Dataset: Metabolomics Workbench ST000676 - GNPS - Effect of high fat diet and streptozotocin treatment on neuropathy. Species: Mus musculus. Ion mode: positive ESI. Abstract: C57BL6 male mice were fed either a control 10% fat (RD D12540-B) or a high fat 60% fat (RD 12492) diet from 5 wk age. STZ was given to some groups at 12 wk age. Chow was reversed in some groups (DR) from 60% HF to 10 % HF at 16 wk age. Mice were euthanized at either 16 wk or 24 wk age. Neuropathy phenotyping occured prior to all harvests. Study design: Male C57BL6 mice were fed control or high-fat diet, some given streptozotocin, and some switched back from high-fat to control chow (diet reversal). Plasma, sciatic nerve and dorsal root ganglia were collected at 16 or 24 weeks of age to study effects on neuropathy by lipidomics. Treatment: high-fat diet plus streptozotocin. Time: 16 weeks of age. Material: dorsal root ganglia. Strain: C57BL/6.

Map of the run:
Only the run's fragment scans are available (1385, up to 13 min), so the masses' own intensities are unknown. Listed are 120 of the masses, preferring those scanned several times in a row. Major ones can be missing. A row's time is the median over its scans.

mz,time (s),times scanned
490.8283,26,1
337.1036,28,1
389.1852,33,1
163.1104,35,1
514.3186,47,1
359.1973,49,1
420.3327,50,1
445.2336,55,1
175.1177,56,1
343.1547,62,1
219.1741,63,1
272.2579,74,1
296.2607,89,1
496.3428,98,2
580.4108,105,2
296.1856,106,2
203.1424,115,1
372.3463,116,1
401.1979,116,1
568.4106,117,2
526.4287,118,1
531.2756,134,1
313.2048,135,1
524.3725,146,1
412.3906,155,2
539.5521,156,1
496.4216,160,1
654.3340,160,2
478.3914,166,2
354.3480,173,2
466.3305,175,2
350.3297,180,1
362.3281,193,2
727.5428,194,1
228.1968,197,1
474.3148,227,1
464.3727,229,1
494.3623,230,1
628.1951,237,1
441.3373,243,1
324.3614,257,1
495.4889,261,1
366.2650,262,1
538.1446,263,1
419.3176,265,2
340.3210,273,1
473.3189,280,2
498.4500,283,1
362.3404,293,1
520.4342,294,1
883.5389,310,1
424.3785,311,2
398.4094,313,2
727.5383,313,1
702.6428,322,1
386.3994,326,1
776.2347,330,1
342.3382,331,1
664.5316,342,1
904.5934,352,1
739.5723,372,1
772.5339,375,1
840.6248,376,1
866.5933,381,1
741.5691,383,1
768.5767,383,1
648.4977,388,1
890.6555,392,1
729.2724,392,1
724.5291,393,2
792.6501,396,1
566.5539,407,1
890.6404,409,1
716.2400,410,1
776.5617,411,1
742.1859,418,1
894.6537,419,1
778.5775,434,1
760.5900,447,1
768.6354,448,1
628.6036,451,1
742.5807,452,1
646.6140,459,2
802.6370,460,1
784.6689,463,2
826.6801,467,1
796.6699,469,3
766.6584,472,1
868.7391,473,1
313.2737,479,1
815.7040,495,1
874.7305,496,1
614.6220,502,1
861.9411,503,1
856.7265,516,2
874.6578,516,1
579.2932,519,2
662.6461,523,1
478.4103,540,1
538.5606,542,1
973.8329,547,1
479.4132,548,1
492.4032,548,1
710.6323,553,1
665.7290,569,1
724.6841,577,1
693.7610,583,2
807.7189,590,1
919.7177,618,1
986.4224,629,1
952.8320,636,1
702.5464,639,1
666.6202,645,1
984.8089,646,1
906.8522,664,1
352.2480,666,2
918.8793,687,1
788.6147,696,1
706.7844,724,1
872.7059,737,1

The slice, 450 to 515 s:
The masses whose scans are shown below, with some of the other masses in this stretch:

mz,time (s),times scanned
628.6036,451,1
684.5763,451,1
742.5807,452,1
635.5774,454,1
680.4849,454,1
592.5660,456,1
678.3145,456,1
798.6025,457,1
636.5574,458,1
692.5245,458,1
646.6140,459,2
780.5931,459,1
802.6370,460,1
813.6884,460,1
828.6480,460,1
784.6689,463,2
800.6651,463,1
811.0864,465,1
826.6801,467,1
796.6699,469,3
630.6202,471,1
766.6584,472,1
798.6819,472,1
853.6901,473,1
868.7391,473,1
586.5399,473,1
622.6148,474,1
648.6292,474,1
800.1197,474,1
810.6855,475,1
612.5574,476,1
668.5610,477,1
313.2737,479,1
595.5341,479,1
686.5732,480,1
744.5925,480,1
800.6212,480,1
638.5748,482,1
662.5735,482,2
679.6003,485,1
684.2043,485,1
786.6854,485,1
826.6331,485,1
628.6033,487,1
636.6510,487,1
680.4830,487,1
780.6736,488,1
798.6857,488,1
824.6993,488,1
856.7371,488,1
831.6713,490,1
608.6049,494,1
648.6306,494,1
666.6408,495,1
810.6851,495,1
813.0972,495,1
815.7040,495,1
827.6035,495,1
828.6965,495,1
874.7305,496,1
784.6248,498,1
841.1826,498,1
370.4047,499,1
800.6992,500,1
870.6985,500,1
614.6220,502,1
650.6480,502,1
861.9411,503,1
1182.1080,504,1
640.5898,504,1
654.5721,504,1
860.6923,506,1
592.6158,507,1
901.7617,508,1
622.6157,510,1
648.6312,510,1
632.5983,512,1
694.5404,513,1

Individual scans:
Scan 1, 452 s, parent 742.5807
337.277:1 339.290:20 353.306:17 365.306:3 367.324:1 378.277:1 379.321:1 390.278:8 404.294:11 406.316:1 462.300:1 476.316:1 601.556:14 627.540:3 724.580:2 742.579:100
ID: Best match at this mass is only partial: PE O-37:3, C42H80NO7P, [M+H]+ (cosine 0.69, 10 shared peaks). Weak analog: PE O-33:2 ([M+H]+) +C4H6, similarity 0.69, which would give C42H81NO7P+. Formula candidates: C49H76NO4+ 0.15; C42H81NO7P+ 0.11. Mass differences fit C2H8NO4P to 601.556.

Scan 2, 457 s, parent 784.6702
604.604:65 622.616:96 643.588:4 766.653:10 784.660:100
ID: Likely formula C46H89NO8 ([M+H]+, ion C46H90NO8+). Estimated probability 0.91.
Fragment ions: 784.660 = C46H90NO8+ (precursor); 766.653 = C46H88NO7+ loss of H2O; 643.588 = C39H79O6+; 622.616 = C40H80NO3+; 604.604 = C40H78NO2+

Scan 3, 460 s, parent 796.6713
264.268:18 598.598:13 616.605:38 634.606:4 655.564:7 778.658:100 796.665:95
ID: Likely formula C47H89NO8 ([M+H]+, ion C47H90NO8+). Estimated probability 1.00.
Fragment ions: 796.665 = C47H90NO8+ (precursor); 778.658 = C47H88NO7+ loss of H2O; 616.605 = C41H78NO2+; 264.268 = C18H34N+

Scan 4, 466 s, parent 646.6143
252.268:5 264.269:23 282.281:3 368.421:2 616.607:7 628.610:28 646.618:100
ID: Fragments are those of a ceramide. Mass fits Cer 18:1;O2/24:2, C42H79NO3, as [M+H]+.
Fragment ions: 646.618 = C42H80NO3+ (precursor); 264.269 = C18H34N+; 252.268 = C17H34N+

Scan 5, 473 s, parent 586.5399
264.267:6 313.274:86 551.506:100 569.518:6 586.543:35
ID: Level 3: DG 16:0_16:0 | C35H68O5 | [M+NH4]+.
Fragment ions: 586.543 = C35H72NO5+ (precursor); 551.506 = C35H67O4+ loss of H2O + NH3; 313.274 = C19H37O3+; 264.267 = C18H34N+

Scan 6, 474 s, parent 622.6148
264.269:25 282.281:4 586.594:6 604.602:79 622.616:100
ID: ceramide; Cer 18:1;O2/22:0; C40H79NO3; [M+H]+.
Fragment ions: 622.616 = C40H80NO3+ (precursor); 604.602 = C40H78NO2+ loss of H2O; 586.594 = C40H76NO+ loss of 2 H2O; 264.269 = C18H34N+

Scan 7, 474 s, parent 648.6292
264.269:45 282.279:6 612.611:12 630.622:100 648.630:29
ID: Level 3: Cer 18:1;O2/24:1 | C42H81NO3 | [M+H]+. Double-bond positions are not determined.
Fragment ions: 648.630 = C42H82NO3+ (precursor); 612.611 = C42H78NO+ loss of 2 H2O; 282.279 = C18H36NO+; 264.269 = C18H34N+

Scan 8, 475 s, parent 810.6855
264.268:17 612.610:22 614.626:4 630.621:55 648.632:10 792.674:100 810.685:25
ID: The ion is C48H92NO8+. Estimated probability 1.00. Likely class: Sphingolipids.
Fragment ions: 810.685 = C48H92NO8+ (precursor); 792.674 = C48H90NO7+ loss of H2O; 648.632 = C42H82NO3+; 630.621 = C42H80NO2+; 614.626 = C42H80NO+; 612.610 = C42H78NO+; 264.268 = C18H34N+

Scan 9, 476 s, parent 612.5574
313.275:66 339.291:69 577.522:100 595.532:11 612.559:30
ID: Level 3: DG 16:0_18:1 | C37H70O5 | [M+NH4]+.
Fragment ions: 612.559 = C37H74NO5+ (precursor); 595.532 = C37H71O5+ loss of NH3; 577.522 = C37H69O4+ loss of H2O + NH3; 339.291 = C21H39O3+; 313.275 = C19H37O3+

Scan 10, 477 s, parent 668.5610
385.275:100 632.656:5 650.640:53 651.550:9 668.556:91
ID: Tentative composition C43H74NO4+.
Fragment ions: 668.556 = C43H74NO4+ (precursor); 385.275 = C25H37O3+

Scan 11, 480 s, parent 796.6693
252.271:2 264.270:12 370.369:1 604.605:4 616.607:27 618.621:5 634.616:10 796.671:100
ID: Lipid: HexCer 18:1;O2/23:1 (C47H89NO8, [M+H]+). Double-bond positions are not determined.
Fragment ions: 796.671 = C47H90NO8+ (precursor); 634.616 = C41H80NO3+; 618.621 = C41H80NO2+; 604.605 = C40H78NO2+; 370.369 = C23H48NO2+

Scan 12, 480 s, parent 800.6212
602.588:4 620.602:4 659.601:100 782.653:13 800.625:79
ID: [M+H]+ of PE 40:2, C45H86NO8P (rule-based lipid annotation).
Fragment ions: 800.625 = C45H87NO8P+ (precursor); 659.601 = C43H79O4+; 602.588 = C40H76NO2+

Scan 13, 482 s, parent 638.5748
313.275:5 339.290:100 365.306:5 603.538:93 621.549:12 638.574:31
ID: diacylglycerol; DG 18:1_18:1; C39H72O5; [M+NH4]+.
Fragment ions: 638.574 = C39H76NO5+ (precursor); 603.538 = C39H71O4+ loss of H2O + NH3; 365.306 = C23H41O3+; 339.290 = C21H39O3+; 313.275 = C19H37O3+

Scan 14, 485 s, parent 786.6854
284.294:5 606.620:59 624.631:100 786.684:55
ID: Level 3: C46H91NO8 | [M+H]+ | HexCer 40:0;O2 or isomer.
Fragment ions: 786.684 = C46H92NO8+ (precursor); 624.631 = C40H82NO3+; 284.294 = C18H38NO+

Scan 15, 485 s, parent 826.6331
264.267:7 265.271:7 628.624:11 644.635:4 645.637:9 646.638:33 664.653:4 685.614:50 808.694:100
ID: phosphatidylethanolamine; PE 42:3; C47H88NO8P; [M+H]+. Sum composition; the individual chains are not resolved.
Fragment ions: 685.614 = C45H81O4+; 644.635 = C43H82NO2+; 628.624 = C39H82NO4+; 264.267 = C18H34N+

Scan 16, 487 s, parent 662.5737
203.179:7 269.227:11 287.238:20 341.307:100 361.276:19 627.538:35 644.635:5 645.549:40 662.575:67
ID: The ion is C41H76NO5+. Estimated probability 1.00.
Fragment ions: 662.575 = C41H76NO5+ (precursor); 645.549 = C41H73O5+ loss of NH3; 361.276 = C26H35N+•; 287.238 = C20H31O+; 269.227 = C20H29+; 203.179 = C15H23+

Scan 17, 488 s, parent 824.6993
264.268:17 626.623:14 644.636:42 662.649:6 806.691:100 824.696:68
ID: Lipid HexCer 43:2;O2 (C49H93NO8, [M+H]+); chains and positions are not fixed. Estimated probability 0.99.
Fragment ions: 824.696 = C49H94NO8+ (precursor); 806.691 = C49H92NO7+ loss of H2O; 644.636 = C43H82NO2+; 626.623 = C43H80NO+; 264.268 = C18H34N+

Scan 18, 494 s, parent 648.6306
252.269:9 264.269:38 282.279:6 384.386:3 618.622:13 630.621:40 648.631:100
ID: [M+H]+ of Cer 18:1;O2/24:1, C42H81NO3 (rule-based lipid annotation). Double-bond positions are not determined.
Fragment ions: 648.631 = C42H82NO3+ (precursor); 630.621 = C42H80NO2+ loss of H2O; 282.279 = C18H36NO+; 264.269 = C18H34N+; 252.269 = C17H34N+

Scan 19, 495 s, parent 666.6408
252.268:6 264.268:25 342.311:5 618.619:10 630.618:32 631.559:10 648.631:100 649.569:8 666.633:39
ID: Lipid Cer 42:1;O3 (C42H83NO4, [M+H]+); chains and positions are not fixed. Estimated probability 0.98.
Fragment ions: 666.633 = C42H84NO4+ (precursor); 648.631 = C42H82NO3+ loss of H2O; 630.618 = C42H80NO2+ loss of 2 H2O; 618.619 = C41H80NO2+ loss of CH4O2; 264.268 = C18H34N+; 252.268 = C17H34N+

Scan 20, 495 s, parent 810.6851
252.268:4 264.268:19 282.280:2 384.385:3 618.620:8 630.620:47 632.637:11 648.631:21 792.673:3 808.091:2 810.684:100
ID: Lipid: HexCer 18:1;O2/24:1 (C48H91NO8, [M+H]+).
Fragment ions: 810.684 = C48H92NO8+ (precursor); 792.673 = C48H90NO7+ loss of H2O; 648.631 = C42H82NO3+; 632.637 = C42H82NO2+; 630.620 = C42H80NO2+; 618.620 = C41H80NO2+; 384.385 = C24H50NO2+; 282.280 = C18H36NO+; 264.268 = C18H34N+; 252.268 = C17H34N+

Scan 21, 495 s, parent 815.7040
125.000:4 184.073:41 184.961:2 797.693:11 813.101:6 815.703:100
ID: sphingomyelin; SM 42:1;O2; C47H95N2O6P; [M+H]+.
Fragment ions: 815.703 = C47H96N2O6P+ (precursor); 797.693 = C47H94N2O5P+ loss of H2O; 184.073 = C5H15NO4P+; 125.000 = C2H6O4P+

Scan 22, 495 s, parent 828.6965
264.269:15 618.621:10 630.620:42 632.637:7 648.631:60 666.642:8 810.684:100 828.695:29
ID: Likely formula C48H93NO9 ([M+H]+, ion C48H94NO9+). Estimated probability 1.00.
Fragment ions: 828.695 = C48H94NO9+ (precursor); 810.684 = C48H92NO8+ loss of H2O; 666.642 = C42H84NO4+; 648.631 = C42H82NO3+; 632.637 = C42H82NO2+; 630.620 = C42H80NO2+; 618.621 = C41H80NO2+; 264.269 = C18H34N+

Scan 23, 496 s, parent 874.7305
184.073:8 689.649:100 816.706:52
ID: Likely formula C50H100NO8P ([M+H]+, ion C50H101NO8P+). Estimated probability 0.74.
Fragment ions: 689.649 = C48H83NO+•; 184.073 = C5H15NO4P+

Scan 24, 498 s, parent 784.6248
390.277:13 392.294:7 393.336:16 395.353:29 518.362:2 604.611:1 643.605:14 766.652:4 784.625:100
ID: Likely formula C45H86NO7P ([M+H]+, ion C45H87NO7P+). Estimated probability 0.98.
Fragment ions: 784.625 = C45H87NO7P+ (precursor); 643.605 = C43H79O3+; 518.362 = C27H53NO6P+; 395.353 = C25H47O3+; 393.336 = C25H45O3+

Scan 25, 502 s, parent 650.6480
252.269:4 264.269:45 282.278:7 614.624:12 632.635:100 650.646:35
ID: Lipid: Cer 18:1;O2/24:0 (C42H83NO3, [M+H]+).
Fragment ions: 650.646 = C42H84NO3+ (precursor); 632.635 = C42H82NO2+ loss of H2O; 614.624 = C42H80NO+ loss of 2 H2O; 282.278 = C18H36NO+; 264.269 = C18H34N+; 252.269 = C17H34N+

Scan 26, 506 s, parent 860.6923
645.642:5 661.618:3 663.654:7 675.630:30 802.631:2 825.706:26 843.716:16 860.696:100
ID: A weak lead: HexCer 44:2;O2, C50H95NO8, [M+Na]+. This ion alone may not settle the call. Estimated probability 0.65.

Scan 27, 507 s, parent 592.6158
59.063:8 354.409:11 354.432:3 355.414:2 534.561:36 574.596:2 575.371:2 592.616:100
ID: Reads as inorganic or metal-containing ion. A better scan would help confirm this. Estimated probability 0.69.

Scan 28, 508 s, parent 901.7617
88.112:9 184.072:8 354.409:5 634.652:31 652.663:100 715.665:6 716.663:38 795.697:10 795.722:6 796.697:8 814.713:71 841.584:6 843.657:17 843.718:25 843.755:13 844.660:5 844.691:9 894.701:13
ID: Tentative composition C55H101N2O7+. This ion alone may not settle the call. Estimated probability 0.53.
Fragment ions: 843.755 = C53H99N2O5+ loss of C2H2O2; 843.718 = C52H95N2O6+ loss of C3H6O; 814.713 = C51H94N2O5+•; 796.697 = C48H94NO7+; 795.697 = C51H91N2O4+; 634.652 = C42H84NO2+; 354.409 = C24H52N+; 88.112 = C5H14N+

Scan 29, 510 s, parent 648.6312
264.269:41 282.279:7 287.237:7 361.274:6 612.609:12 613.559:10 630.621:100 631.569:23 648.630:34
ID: Fragments are those of a ceramide. Mass fits Cer 18:1;O2/24:1, C42H81NO3, as [M+H]+.
Fragment ions: 648.630 = C42H82NO3+ (precursor); 630.621 = C42H80NO2+ loss of H2O; 612.609 = C42H78NO+ loss of 2 H2O; 287.237 = C20H31O+; 282.279 = C18H36NO+; 264.269 = C18H34N+

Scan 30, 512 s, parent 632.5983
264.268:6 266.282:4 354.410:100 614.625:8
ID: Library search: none. Formula candidates: C41H78NO3+ 0.64. The first would be C41H77NO3 as [M+H]+. Under C41H78NO3+: assigned ions: 354.410 C24H52N+, 264.268 C18H34N+.

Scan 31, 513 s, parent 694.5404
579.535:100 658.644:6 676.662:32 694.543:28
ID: The ion is C37H77NO8P+.

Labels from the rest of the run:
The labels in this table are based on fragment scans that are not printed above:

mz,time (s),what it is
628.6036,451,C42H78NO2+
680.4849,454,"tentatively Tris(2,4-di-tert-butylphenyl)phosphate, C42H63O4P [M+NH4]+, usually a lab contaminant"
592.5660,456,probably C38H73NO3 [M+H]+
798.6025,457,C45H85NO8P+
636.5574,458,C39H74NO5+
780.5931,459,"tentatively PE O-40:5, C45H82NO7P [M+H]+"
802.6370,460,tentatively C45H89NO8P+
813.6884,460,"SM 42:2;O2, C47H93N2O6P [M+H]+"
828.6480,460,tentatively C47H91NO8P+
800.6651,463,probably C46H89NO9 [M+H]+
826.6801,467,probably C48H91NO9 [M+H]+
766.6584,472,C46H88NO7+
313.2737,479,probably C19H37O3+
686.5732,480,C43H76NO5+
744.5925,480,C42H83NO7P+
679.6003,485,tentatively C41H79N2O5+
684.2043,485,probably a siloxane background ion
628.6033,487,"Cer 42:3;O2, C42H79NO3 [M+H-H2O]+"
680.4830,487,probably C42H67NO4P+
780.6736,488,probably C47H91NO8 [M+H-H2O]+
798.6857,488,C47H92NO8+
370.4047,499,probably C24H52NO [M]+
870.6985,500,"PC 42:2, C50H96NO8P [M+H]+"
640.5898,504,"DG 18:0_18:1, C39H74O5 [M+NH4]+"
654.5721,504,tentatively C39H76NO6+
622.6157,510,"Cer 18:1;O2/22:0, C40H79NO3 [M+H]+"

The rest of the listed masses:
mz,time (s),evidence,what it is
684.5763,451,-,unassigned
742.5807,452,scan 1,unassigned
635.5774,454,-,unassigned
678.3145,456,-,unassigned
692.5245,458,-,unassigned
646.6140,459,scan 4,"Cer 18:1;O2/24:2, C42H79NO3 [M+H]+"
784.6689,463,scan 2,probably C46H89NO8 [M+H]+
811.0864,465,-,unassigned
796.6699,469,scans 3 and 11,"HexCer 18:1;O2/23:1, C47H89NO8 [M+H]+"
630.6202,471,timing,probably [M+H-H2O]+ of the molecule that gives 648.6292 (Cer 18:1;O2/24:1)
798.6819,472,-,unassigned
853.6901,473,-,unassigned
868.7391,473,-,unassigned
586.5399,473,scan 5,"DG 16:0_16:0, C35H68O5 [M+NH4]+"
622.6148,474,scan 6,"Cer 18:1;O2/22:0, C40H79NO3 [M+H]+"
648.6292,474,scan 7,"Cer 18:1;O2/24:1, C42H81NO3 [M+H]+"
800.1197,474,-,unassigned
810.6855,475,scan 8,C48H92NO8+
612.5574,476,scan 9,"DG 16:0_18:1, C37H70O5 [M+NH4]+"
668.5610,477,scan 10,tentatively C43H74NO4+
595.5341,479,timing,probably [M+H]+ of the molecule that gives 612.5574 (DG 16:0_18:1)
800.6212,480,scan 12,"PE 40:2, C45H86NO8P [M+H]+"
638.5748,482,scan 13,"DG 18:1_18:1, C39H72O5 [M+NH4]+"
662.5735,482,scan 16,C41H76NO5+
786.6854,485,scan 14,"tentatively HexCer 40:0;O2 or an isomer, C46H91NO8 [M+H]+"
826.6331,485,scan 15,"PE 42:3, C47H88NO8P [M+H]+"
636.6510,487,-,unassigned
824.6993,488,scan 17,"HexCer 43:2;O2, C49H93NO8 [M+H]+"
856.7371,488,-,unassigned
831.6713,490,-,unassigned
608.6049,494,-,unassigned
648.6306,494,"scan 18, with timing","Cer 18:1;O2/24:1, C42H81NO3 [M+H]+, though it may just be [M+H-H2O]+ of the molecule that gives 666.6408 (Cer 42:1;O3)"
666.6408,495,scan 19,"Cer 42:1;O3, C42H83NO4 [M+H]+"
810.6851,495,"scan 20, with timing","HexCer 18:1;O2/24:1, C48H91NO8 [M+H]+, though it may just be [M+H-H2O]+ of the molecule that gives 828.6965 (C48H93NO9)"
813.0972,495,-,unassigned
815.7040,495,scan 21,"SM 42:1;O2, C47H95N2O6P [M+H]+"
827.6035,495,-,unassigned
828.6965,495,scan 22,probably C48H93NO9 [M+H]+
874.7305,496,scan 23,probably C50H100NO8P [M+H]+
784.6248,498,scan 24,probably C45H86NO7P [M+H]+
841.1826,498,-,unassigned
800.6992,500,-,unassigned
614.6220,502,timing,probably [M+H-2H2O]+ of the molecule that gives 650.6480 (Cer 18:1;O2/24:0)
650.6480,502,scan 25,"Cer 18:1;O2/24:0, C42H83NO3 [M+H]+"
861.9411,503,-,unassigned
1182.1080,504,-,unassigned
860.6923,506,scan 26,"tentatively HexCer 44:2;O2, C50H95NO8 [M+Na]+"
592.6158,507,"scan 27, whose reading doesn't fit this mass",unassigned
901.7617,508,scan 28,tentatively C55H101N2O7+
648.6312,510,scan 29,"Cer 18:1;O2/24:1, C42H81NO3 [M+H]+"
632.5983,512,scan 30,unassigned
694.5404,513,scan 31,probably C37H77NO8P+

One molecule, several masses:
- At 474 s, 2 masses probably come from one molecule, Cer 18:1;O2/24:1 (C42H81NO3): 648.6292 [M+H]+ and 630.6202 [M+H-H2O]+.
- At 476 s, 2 masses probably come from one molecule, DG 16:0_18:1 (C37H70O5): 612.5574 [M+NH4]+ and 595.5341 [M+H]+.
- At 502 s, 2 masses probably come from one molecule, Cer 18:1;O2/24:0 (C42H83NO3): 650.6480 [M+H]+ and 614.6220 [M+H-2H2O]+.